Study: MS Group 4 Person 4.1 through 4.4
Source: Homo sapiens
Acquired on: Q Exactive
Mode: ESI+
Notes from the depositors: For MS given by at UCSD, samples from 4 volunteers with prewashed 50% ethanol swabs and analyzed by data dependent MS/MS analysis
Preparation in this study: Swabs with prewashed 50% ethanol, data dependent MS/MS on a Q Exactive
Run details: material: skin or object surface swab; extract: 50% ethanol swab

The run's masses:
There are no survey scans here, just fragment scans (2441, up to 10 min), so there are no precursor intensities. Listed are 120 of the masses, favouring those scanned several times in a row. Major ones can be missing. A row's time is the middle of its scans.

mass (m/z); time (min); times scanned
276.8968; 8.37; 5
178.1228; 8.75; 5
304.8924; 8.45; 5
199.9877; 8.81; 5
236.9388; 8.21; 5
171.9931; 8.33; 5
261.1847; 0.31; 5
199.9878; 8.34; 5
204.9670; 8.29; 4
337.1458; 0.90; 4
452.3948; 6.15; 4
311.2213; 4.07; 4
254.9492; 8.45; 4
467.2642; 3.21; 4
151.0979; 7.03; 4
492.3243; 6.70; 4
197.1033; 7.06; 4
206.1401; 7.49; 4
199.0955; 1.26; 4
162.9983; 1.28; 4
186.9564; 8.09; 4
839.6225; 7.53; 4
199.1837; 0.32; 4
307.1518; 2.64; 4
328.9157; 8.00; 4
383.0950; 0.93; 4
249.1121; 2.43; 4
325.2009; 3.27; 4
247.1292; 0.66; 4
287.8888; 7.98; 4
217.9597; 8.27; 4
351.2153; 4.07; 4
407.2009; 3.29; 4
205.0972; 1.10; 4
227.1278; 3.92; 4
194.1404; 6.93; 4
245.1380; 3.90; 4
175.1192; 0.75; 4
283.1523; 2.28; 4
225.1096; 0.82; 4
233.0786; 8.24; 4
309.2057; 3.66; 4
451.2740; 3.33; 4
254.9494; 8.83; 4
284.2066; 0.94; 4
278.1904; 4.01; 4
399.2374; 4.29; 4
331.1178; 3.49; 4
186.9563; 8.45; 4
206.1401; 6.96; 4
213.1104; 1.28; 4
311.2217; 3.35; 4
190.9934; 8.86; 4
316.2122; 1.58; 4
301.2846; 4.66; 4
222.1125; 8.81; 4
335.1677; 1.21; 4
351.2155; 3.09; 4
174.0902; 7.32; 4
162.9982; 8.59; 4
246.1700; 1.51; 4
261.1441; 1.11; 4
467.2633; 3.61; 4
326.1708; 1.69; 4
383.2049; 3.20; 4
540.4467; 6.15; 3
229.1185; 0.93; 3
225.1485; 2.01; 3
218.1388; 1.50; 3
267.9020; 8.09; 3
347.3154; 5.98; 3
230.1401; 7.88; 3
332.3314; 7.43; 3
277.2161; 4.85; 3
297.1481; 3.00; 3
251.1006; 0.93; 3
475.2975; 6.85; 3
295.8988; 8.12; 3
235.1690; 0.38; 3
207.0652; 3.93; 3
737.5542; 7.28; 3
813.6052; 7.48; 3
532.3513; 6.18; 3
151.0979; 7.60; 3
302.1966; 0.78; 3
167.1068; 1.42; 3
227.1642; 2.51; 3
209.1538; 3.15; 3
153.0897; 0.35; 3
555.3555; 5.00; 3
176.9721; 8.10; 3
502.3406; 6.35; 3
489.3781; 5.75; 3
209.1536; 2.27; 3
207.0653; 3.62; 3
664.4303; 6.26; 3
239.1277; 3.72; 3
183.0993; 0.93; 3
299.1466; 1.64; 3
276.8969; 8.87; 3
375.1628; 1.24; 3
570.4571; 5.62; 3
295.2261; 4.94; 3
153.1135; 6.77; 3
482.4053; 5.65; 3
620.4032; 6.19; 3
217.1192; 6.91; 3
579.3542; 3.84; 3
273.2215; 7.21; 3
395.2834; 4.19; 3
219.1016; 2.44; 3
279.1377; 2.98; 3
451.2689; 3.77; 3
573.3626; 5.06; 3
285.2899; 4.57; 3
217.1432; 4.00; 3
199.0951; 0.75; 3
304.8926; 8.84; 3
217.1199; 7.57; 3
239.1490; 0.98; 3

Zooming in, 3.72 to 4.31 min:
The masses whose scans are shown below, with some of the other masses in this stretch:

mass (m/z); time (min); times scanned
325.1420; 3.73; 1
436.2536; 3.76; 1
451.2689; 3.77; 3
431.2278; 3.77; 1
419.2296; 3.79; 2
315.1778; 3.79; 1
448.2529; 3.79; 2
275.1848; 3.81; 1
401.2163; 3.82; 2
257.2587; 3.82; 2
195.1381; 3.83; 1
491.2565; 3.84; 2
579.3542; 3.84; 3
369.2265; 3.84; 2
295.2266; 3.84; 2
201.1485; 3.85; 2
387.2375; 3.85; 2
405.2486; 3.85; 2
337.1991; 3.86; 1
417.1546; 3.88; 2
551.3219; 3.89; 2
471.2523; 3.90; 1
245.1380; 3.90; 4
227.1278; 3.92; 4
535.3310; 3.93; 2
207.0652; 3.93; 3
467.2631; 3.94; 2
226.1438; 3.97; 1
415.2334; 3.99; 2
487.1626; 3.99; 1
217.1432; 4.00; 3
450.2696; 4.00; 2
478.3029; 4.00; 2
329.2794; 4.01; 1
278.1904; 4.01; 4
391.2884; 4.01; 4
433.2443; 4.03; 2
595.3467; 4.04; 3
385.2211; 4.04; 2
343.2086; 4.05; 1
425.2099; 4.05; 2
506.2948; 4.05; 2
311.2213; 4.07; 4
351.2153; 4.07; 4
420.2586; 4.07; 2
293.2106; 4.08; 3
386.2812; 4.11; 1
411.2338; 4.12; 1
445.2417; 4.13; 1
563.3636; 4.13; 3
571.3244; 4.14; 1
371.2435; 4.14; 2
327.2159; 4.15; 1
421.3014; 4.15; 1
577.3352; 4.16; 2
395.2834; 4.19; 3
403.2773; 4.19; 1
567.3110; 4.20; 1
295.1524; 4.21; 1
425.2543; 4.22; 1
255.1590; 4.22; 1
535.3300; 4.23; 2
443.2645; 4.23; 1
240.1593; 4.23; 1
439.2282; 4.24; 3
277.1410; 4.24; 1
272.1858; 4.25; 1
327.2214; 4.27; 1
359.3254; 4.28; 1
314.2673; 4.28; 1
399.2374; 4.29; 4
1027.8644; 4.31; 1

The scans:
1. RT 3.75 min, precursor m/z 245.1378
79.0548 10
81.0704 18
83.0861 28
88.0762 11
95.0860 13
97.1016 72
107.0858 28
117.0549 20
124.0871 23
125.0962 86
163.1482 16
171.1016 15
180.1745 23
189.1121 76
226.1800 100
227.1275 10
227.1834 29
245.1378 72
Tentative composition C12H21O5+.
Peak assignments:
  245.1378 precursor
  227.1275 C12H19O4+ (H2O lost)
  189.1121 C9H17O4+ (C3H4O lost)
  171.1016 C9H15O3+ (C3H6O2 lost)
  125.0962 C8H13O+
  117.0549 C5H9O3+
  107.0858 C8H11+
  97.1016 C7H13+
  95.0860 C7H11+
  83.0861 C6H11+
  81.0704 C6H9+
  79.0548 C6H7+

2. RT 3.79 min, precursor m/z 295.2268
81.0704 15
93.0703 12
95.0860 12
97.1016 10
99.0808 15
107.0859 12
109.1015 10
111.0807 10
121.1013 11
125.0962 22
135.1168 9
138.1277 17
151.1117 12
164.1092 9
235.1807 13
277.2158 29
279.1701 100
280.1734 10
Ion C18H31O3+, likely [M+H]+ of C18H30O3; structure open.
Peak assignments:
  277.2158 C18H29O2+ (H2O lost)
  151.1117 C10H15O+
  135.1168 C10H15+
  125.0962 C8H13O+
  121.1013 C9H13+
  111.0807 C7H11O+
  109.1015 C8H13+
  107.0859 C8H11+
  99.0808 C6H11O+
  97.1016 C7H13+
  95.0860 C7H11+
  93.0703 C7H9+
  81.0704 C6H9+

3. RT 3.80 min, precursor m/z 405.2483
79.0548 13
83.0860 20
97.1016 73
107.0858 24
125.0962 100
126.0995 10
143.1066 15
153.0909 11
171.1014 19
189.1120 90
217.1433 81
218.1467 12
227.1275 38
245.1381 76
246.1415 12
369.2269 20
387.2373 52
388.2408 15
Tentative composition C20H37O8+.
Peak assignments:
  387.2373 C20H35O7+ (H2O lost)
  369.2269 C20H33O6+ (2 H2O lost)
  245.1381 C12H21O5+
  227.1275 C12H19O4+
  217.1433 C11H21O4+
  189.1120 C9H17O4+
  171.1014 C9H15O3+
  153.0909 C9H13O2+
  143.1066 C8H15O2+
  125.0962 C8H13O+
  107.0858 C8H11+
  97.1016 C7H13+
  83.0860 C6H11+
  79.0548 C6H7+

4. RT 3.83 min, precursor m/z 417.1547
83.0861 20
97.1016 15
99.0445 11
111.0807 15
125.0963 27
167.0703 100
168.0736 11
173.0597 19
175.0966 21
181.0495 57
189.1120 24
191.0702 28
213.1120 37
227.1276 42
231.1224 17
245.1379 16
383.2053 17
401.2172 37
Tentative composition C22H25O8+.
Peak assignments:
  231.1224 C11H19O5+
  227.1276 C12H19O4+
  213.1120 C11H17O4+
  191.0702 C11H11O3+
  189.1120 C9H17O4+
  181.0495 C9H9O4+
  175.0966 C8H15O4+
  173.0597 C11H9O2+
  167.0703 C9H11O3+
  125.0963 C8H13O+
  111.0807 C7H11O+
  99.0445 C5H7O2+
  97.1016 C7H13+
  83.0861 C6H11+

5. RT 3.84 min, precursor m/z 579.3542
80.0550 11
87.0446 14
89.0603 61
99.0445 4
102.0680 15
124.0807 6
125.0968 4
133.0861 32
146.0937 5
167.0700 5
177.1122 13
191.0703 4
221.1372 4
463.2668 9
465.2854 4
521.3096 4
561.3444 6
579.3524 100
Tentative formulas, best first: C32H51O9+, score 0.76. Under C32H51O9+: fragment formulas: 561.3444 C32H49O8+, 521.3096 C29H45O8+, 465.2854 C26H41O7+, 191.0703 C11H11O3+, 167.0700 C9H11O3+, 125.0968 C8H13O+, 99.0445 C5H7O2+, 87.0446 C4H7O2+. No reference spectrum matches.

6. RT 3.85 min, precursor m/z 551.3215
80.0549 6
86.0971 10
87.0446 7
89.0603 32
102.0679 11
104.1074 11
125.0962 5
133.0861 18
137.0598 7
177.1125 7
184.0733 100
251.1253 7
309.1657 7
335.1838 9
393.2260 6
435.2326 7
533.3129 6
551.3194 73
Fragments with one fitting formula: 133.0861 C6H13O3+, 104.1074 C5H14NO+, 89.0603 C4H9O2+, 87.0446 C4H7O2+, 86.0971 C5H12N+. Often a marker: 133.0861 (polyethylene glycol unit), 89.0603 (polyethylene glycol unit); isomers are possible. No formula scored well. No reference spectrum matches.

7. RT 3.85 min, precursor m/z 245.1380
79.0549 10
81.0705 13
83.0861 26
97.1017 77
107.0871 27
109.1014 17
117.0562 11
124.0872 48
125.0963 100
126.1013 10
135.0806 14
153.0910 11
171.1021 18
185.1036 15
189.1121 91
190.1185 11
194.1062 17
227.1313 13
Precursor loses C6H10O5 to 83.0861. Tentative formulas, best first: C12H21O5+, score 0.85. Top candidate: [M+H]+ of C12H20O5. Under C12H21O5+: assigned product ions: 189.1121 C9H17O4+, 171.1021 C9H15O3+, 153.0910 C9H13O2+, 135.0806 C9H11O+, 125.0963 C8H13O+, 109.1014 C8H13+, 97.1017 C7H13+, 83.0861 C6H11+, 81.0705 C6H9+, 79.0549 C6H7+. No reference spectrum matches.

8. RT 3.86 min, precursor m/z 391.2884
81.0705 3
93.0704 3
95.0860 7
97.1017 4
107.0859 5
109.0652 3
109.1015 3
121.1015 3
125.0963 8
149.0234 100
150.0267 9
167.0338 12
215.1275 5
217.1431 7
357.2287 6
Fragments with one fitting formula: 125.0963 C8H13O+, 95.0860 C7H11+. Tentative formulas, best first: C21H43O4S+, score 0.14. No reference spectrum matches.

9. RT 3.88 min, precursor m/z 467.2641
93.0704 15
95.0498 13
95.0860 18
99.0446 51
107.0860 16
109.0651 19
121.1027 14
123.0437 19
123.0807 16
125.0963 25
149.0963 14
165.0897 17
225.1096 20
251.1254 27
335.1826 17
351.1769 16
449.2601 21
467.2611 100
Fragments with one fitting formula: 149.0963 C10H13O+, 125.0963 C8H13O+, 123.0807 C8H11O+, 109.0651 C7H9O+, 107.0860 C8H11+, 99.0446 C5H7O2+, 95.0860 C7H11+, 95.0498 C6H7O+, 93.0704 C7H9+. No formula scored well. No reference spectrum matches.

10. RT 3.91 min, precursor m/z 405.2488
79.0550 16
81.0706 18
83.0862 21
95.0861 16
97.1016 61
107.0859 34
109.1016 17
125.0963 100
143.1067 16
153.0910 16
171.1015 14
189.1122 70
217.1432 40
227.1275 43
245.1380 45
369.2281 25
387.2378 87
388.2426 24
Tentative composition C20H37O8+.
Peak assignments:
  387.2378 C20H35O7+ (H2O lost)
  369.2281 C20H33O6+ (2 H2O lost)
  245.1380 C12H21O5+
  227.1275 C12H19O4+
  217.1432 C11H21O4+
  189.1122 C9H17O4+
  171.1015 C9H15O3+
  153.0910 C9H13O2+
  143.1067 C8H15O2+
  125.0963 C8H13O+
  109.1016 C8H13+
  107.0859 C8H11+
  97.1016 C7H13+
  95.0861 C7H11+
  83.0862 C6H11+
  81.0706 C6H9+
  79.0550 C6H7+

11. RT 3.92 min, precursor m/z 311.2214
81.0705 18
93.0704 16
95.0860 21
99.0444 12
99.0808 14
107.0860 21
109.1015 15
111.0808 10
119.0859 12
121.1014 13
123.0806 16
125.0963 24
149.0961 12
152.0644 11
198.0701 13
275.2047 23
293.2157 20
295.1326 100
The ion is C18H31O4+.
Peak assignments:
  149.0961 C10H13O+
  125.0963 C8H13O+
  123.0806 C8H11O+
  121.1014 C9H13+
  119.0859 C9H11+
  111.0808 C7H11O+
  109.1015 C8H13+
  107.0860 C8H11+
  99.0808 C6H11O+
  99.0444 C5H7O2+
  95.0860 C7H11+
  93.0704 C7H9+
  81.0705 C6H9+

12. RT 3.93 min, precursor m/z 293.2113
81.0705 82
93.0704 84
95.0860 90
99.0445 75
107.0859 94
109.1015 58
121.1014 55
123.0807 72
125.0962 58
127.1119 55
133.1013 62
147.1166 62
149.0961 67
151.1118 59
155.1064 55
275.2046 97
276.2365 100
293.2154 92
The ion is C18H29O3+. Likely class: Fatty Acyls.
Peak assignments:
  155.1064 C9H15O2+
  151.1118 C10H15O+
  149.0961 C10H13O+
  147.1166 C11H15+
  133.1013 C10H13+
  127.1119 C8H15O+
  125.0962 C8H13O+
  123.0807 C8H11O+
  121.1014 C9H13+
  109.1015 C8H13+
  107.0859 C8H11+
  99.0445 C5H7O2+
  95.0860 C7H11+
  93.0704 C7H9+
  81.0705 C6H9+

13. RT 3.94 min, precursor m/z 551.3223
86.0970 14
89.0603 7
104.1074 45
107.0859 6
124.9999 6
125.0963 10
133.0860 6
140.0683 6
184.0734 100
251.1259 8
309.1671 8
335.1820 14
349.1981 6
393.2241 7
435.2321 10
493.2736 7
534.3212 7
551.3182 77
Fragments with one fitting formula: 133.0860 C6H13O3+, 125.0963 C8H13O+, 107.0859 C8H11+, 104.1074 C5H14NO+, 89.0603 C4H9O2+, 86.0970 C5H12N+. Often a marker: 104.1074 (choline); isomers are possible. No formula scored well. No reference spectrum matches.

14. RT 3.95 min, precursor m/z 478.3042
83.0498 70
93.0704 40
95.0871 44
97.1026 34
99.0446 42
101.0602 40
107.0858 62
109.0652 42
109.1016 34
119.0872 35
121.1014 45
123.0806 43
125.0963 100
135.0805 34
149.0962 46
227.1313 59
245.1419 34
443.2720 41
Fragments with one fitting formula: 125.0963 C8H13O+, 123.0806 C8H11O+, 121.1014 C9H13+, 109.1016 C8H13+, 109.0652 C7H9O+, 107.0858 C8H11+, 101.0602 C5H9O2+, 99.0446 C5H7O2+, 93.0704 C7H9+, 83.0498 C5H7O+. No formula scored well. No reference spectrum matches.

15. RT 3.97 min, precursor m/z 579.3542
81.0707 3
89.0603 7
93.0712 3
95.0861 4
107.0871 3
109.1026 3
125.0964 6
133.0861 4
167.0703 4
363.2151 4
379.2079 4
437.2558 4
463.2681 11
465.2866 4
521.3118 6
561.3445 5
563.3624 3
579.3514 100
Tentative composition C32H51O9+. A better scan would help confirm this.

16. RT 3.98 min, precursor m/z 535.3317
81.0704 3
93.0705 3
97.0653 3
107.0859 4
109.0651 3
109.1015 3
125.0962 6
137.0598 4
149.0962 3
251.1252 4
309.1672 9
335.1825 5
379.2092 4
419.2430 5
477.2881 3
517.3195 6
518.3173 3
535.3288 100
Fragments with one fitting formula: 109.1015 C8H13+, 109.0651 C7H9O+, 107.0859 C8H11+, 97.0653 C6H9O+, 93.0705 C7H9+, 81.0704 C6H9+. No formula scored well. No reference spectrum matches.

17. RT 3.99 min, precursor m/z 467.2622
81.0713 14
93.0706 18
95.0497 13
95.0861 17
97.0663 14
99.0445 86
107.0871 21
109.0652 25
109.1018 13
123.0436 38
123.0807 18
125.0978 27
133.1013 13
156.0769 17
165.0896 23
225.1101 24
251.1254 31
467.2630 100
Fragments with one fitting formula: 156.0769 C6H10N3O2+, 133.1013 C10H13+, 123.0807 C8H11O+, 109.1018 C8H13+, 109.0652 C7H9O+, 99.0445 C5H7O2+, 95.0861 C7H11+, 95.0497 C6H7O+, 93.0706 C7H9+. Tentative formulas, best first: C21H35N6O6+, score 0.12; C23H40NaO8+, score 0.10. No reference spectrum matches.

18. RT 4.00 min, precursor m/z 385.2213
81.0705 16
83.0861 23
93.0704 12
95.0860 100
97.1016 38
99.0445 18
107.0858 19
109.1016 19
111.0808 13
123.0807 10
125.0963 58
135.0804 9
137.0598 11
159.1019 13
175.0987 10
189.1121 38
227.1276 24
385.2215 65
Tentative composition C20H33O7+. Another ion of the same compound would help confirm this.
Peak assignments:
  385.2215 precursor
  227.1276 C12H19O4+
  189.1121 C9H17O4+
  159.1019 C8H15O3+
  137.0598 C8H9O2+
  135.0804 C9H11O+
  125.0963 C8H13O+
  123.0807 C8H11O+
  111.0808 C7H11O+
  109.1016 C8H13+
  107.0858 C8H11+
  99.0445 C5H7O2+
  97.1016 C7H13+
  95.0860 C7H11+
  93.0704 C7H9+
  83.0861 C6H11+
  81.0705 C6H9+

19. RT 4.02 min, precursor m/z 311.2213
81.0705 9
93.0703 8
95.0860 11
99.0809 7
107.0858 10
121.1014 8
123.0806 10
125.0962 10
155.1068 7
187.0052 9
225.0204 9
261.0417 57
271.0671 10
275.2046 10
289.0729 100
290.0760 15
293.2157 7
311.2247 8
The ion is C18H31O4+. A better scan would help confirm this. Some main peaks are unassigned, so the spectrum may be mixed.

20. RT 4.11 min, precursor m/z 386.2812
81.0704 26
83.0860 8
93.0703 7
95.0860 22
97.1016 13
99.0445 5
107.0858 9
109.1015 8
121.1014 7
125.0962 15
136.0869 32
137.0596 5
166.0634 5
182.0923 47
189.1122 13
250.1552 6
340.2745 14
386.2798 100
Fragments with one fitting formula: 136.0869 C7H10N3+, 125.0962 C8H13O+, 121.1014 C9H13+, 109.1015 C8H13+, 107.0858 C8H11+, 99.0445 C5H7O2+, 97.1016 C7H13+, 95.0860 C7H11+, 93.0703 C7H9+, 83.0860 C6H11+, 81.0704 C6H9+. Tentative formulas, best first: C23H36N3O2+, score 0.31. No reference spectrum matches.

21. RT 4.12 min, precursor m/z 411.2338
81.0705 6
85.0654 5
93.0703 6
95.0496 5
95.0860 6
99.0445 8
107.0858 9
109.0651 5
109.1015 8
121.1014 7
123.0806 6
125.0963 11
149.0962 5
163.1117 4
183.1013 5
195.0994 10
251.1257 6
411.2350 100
Fragments with one fitting formula: 125.0963 C8H13O+, 123.0806 C8H11O+, 121.1014 C9H13+, 109.1015 C8H13+, 109.0651 C7H9O+, 107.0858 C8H11+, 99.0445 C5H7O2+, 95.0860 C7H11+, 95.0496 C6H7O+, 93.0703 C7H9+, 85.0654 C5H9O+, 81.0705 C6H9+. Tentative formulas, best first: C20H36NaO7+, score 0.09. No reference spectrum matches.

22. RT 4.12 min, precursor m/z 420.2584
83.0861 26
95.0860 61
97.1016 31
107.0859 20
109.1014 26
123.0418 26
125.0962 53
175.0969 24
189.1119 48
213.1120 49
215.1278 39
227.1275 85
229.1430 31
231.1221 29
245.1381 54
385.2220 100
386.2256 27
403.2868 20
Tentative composition C20H38NO8+.
Peak assignments:
  385.2220 C20H33O7+ (H2O + NH3 lost)
  245.1381 C12H21O5+
  231.1221 C11H19O5+
  229.1430 C12H21O4+
  227.1275 C12H19O4+
  215.1278 C11H19O4+
  213.1120 C11H17O4+
  189.1119 C9H17O4+
  175.0969 C8H15O4+
  125.0962 C8H13O+
  109.1014 C8H13+
  107.0859 C8H11+
  97.1016 C7H13+
  95.0860 C7H11+
  83.0861 C6H11+

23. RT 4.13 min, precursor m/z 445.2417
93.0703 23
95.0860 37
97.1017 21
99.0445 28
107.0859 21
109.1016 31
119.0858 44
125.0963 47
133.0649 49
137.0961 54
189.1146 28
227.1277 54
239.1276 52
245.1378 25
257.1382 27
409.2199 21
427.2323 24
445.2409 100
Precursor loses H2O to 427.2323, 2 H2O to 409.2199. Tentative formulas, best first: C22H37O9+, score 0.75; C20H38NaO9+, score 0.09. Under C22H37O9+: peaks explained: 427.2323 C22H35O8+, 257.1382 C13H21O5+, 245.1378 C12H21O5+, 239.1276 C13H19O4+, 227.1277 C12H19O4+, 137.0961 C9H13O+, 133.0649 C9H9O+, 125.0963 C8H13O+, 119.0858 C9H11+, 109.1016 C8H13+, 107.0859 C8H11+, 99.0445 C5H7O2+, 97.1017 C7H13+, 95.0860 C7H11+, 93.0703 C7H9+. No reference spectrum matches.

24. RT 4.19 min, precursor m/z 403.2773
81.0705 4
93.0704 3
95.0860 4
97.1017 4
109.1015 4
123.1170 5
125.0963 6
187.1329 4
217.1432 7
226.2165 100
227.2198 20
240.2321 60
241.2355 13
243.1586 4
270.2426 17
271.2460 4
Tentative composition C20H39N2O6+.
Structure candidates for C20H38N2O6 [M+H]+, most likely first:
  CCCCCCCCCCCC(=O)N(CCO)CCN(CC(=O)O)CC(=O)O (0.28)
  CCCCCCCCCCCC(=O)NCCN(CCOCC(=O)O)CC(=O)O (0.10)
  other (0.62)
Peak assignments:
  270.2426 C16H32NO2+
  240.2321 C15H30NO+
  226.2165 C14H28NO+
  217.1432 C11H21O4+
  125.0963 C8H13O+
  123.1170 C9H15+
  95.0860 C7H11+
  81.0705 C6H9+

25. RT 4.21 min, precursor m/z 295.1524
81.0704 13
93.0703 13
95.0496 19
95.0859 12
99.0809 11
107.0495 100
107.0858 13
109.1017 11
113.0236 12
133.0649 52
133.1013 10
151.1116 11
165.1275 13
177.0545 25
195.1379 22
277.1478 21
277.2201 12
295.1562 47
Tentative composition C14H24NaO5+. Another ion of the same compound would help confirm this.
Peak assignments:
  195.1379 C12H19O2+
  165.1275 C11H17O+
  151.1116 C10H15O+
  133.1013 C10H13+
  133.0649 C9H9O+
  113.0236 C5H5O3+
  109.1017 C8H13+
  107.0858 C8H11+
  107.0495 C7H7O+
  99.0809 C6H11O+
  95.0859 C7H11+
  95.0496 C6H7O+
  93.0703 C7H9+
  81.0704 C6H9+

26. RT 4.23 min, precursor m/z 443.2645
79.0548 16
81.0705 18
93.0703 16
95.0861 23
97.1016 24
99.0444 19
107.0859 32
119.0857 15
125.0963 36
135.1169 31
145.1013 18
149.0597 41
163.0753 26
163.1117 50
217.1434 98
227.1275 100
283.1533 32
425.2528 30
Ion C23H39O8+, likely [M+H]+ of C23H38O8; structure open.
Peak assignments:
  425.2528 C23H37O7+ (H2O lost)
  283.1533 C15H23O5+
  227.1275 C12H19O4+
  217.1434 C11H21O4+
  163.1117 C11H15O+
  163.0753 C10H11O2+
  149.0597 C9H9O2+
  145.1013 C11H13+
  135.1169 C10H15+
  125.0963 C8H13O+
  119.0857 C9H11+
  107.0859 C8H11+
  99.0444 C5H7O2+
  97.1016 C7H13+
  95.0861 C7H11+
  93.0703 C7H9+
  81.0705 C6H9+
  79.0548 C6H7+

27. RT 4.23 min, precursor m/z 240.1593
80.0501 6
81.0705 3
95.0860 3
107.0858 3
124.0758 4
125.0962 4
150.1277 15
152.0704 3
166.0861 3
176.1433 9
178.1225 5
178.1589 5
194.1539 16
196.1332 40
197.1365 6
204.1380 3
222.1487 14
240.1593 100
Ion C13H22NO3+, likely [M+H]+ of C13H21NO3; structure open.
Peak assignments:
  240.1593 precursor
  222.1487 C13H20NO2+ (H2O lost)
  204.1380 C13H18NO+ (2 H2O lost)
  196.1332 C11H18NO2+ (C2H4O lost)
  194.1539 C12H20NO+ (CH2O2 lost)
  178.1589 C12H20N+ (CH2O3 lost)
  178.1225 C11H16NO+ (C2H6O2 lost)
  176.1433 C12H18N+ (CH2O2 + H2O lost)
  166.0861 C9H12NO2+ (C4H10O lost)
  152.0704 C8H10NO2+ (C5H12O lost)
  150.1277 C10H16N+ (C3H6O3 lost)
  125.0962 C8H13O+
  124.0758 C7H10NO+
  107.0858 C8H11+
  95.0860 C7H11+
  81.0705 C6H9+
  80.0501 C5H6N+

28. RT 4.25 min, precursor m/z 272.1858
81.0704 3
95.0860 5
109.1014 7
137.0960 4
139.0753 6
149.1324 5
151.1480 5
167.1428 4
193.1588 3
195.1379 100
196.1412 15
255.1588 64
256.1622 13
The ion is C14H26NO4+.
Peak assignments:
  255.1588 C14H23O4+ (NH3 lost)
  195.1379 C12H19O2+ (C2H7NO2 lost)
  151.1480 C11H19+
  149.1324 C11H17+
  139.0753 C8H11O2+
  109.1014 C8H13+
  95.0860 C7H11+

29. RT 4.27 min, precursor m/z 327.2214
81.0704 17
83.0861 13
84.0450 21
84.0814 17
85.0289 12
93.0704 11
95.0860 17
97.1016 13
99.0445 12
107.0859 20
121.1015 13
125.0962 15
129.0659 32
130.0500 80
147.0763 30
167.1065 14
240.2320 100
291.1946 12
Fragments with one fitting formula: 125.0962 C8H13O+, 121.1015 C9H13+, 107.0859 C8H11+, 99.0445 C5H7O2+, 97.1016 C7H13+, 95.0860 C7H11+, 93.0704 C7H9+, 85.0289 C4H5O2+, 84.0814 C5H10N+, 84.0450 C4H6NO+, 83.0861 C6H11+, 81.0704 C6H9+. Often a marker: 84.0814 (lysine or pipecolate immonium), 84.0450 (glutamate or glutamine fragment); isomers are possible. No formula scored well. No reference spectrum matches.

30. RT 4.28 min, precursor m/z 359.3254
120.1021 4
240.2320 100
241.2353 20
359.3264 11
Likely CCCCCCCCCCCC(=O)NCCC[N+](C)(C)CC(O)CO or a close isomer (C20H43N2O3, [M]+). Likely class: Fatty Acyls.
Peak assignments:
  359.3264 precursor
  240.2320 C15H30NO+

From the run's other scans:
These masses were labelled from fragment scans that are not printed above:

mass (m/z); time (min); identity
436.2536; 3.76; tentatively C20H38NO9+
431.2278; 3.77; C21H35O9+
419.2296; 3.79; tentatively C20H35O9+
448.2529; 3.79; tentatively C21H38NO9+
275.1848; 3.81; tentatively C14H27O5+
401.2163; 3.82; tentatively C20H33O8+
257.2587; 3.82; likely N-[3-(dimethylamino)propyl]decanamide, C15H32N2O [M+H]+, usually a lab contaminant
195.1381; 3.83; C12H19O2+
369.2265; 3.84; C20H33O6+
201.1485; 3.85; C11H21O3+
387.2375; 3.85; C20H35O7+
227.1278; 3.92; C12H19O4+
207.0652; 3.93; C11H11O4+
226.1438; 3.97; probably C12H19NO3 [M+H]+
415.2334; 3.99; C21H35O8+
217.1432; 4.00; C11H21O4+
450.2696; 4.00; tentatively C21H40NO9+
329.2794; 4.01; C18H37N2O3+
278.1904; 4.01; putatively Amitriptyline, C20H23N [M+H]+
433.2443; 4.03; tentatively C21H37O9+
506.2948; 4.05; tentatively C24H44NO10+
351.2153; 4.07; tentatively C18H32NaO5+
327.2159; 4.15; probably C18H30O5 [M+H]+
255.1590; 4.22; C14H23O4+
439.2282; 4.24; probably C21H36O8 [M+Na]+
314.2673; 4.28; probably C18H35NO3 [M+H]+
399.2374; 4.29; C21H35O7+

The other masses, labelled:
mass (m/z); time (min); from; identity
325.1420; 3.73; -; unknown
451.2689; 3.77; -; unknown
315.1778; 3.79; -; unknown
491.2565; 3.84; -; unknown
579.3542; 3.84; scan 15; tentatively C32H51O9+
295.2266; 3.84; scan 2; probably C18H30O3 [M+H]+
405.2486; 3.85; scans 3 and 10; tentatively C20H37O8+
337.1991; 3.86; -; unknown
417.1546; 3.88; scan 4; tentatively C22H25O8+
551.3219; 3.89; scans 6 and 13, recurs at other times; unknown (perhaps background, or a peak's tail)
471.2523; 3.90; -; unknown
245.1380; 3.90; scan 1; tentatively C12H21O5+
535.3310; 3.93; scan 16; unknown
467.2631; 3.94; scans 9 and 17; unknown
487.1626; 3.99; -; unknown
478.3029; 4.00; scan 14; unknown
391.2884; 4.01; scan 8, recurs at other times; unknown (perhaps background, or a peak's tail)
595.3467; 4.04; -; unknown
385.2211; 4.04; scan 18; tentatively C20H33O7+
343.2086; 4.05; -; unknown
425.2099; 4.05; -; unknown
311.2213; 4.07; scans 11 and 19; C18H31O4+
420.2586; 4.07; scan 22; tentatively C20H38NO8+
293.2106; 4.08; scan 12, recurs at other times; C18H29O3+ (perhaps background, or a peak's tail)
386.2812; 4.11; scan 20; unknown
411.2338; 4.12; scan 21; unknown
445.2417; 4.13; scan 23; unknown
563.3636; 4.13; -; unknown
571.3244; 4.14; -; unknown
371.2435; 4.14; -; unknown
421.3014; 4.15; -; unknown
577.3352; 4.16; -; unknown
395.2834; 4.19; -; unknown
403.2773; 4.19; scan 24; tentatively C20H39N2O6+
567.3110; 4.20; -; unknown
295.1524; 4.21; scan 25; tentatively C14H24NaO5+
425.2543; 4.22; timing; probably [M+H-H2O]+ of the molecule that gives 443.2645 (C23H38O8)
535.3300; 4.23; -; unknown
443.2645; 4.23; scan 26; probably C23H38O8 [M+H]+
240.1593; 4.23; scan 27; probably C13H21NO3 [M+H]+
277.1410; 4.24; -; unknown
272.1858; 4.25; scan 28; C14H26NO4+
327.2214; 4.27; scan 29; unknown
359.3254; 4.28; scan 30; likely CCCCCCCCCCCC(=O)NCCC[N+](C)(C)CC(O)CO or an isomer, C20H43N2O3 [M]+, usually a lab contaminant
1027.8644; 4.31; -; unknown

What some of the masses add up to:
- At 4.23 min, 2 masses probably come from one molecule, C23H38O8: 443.2645 [M+H]+ and 425.2543 [M+H-H2O]+.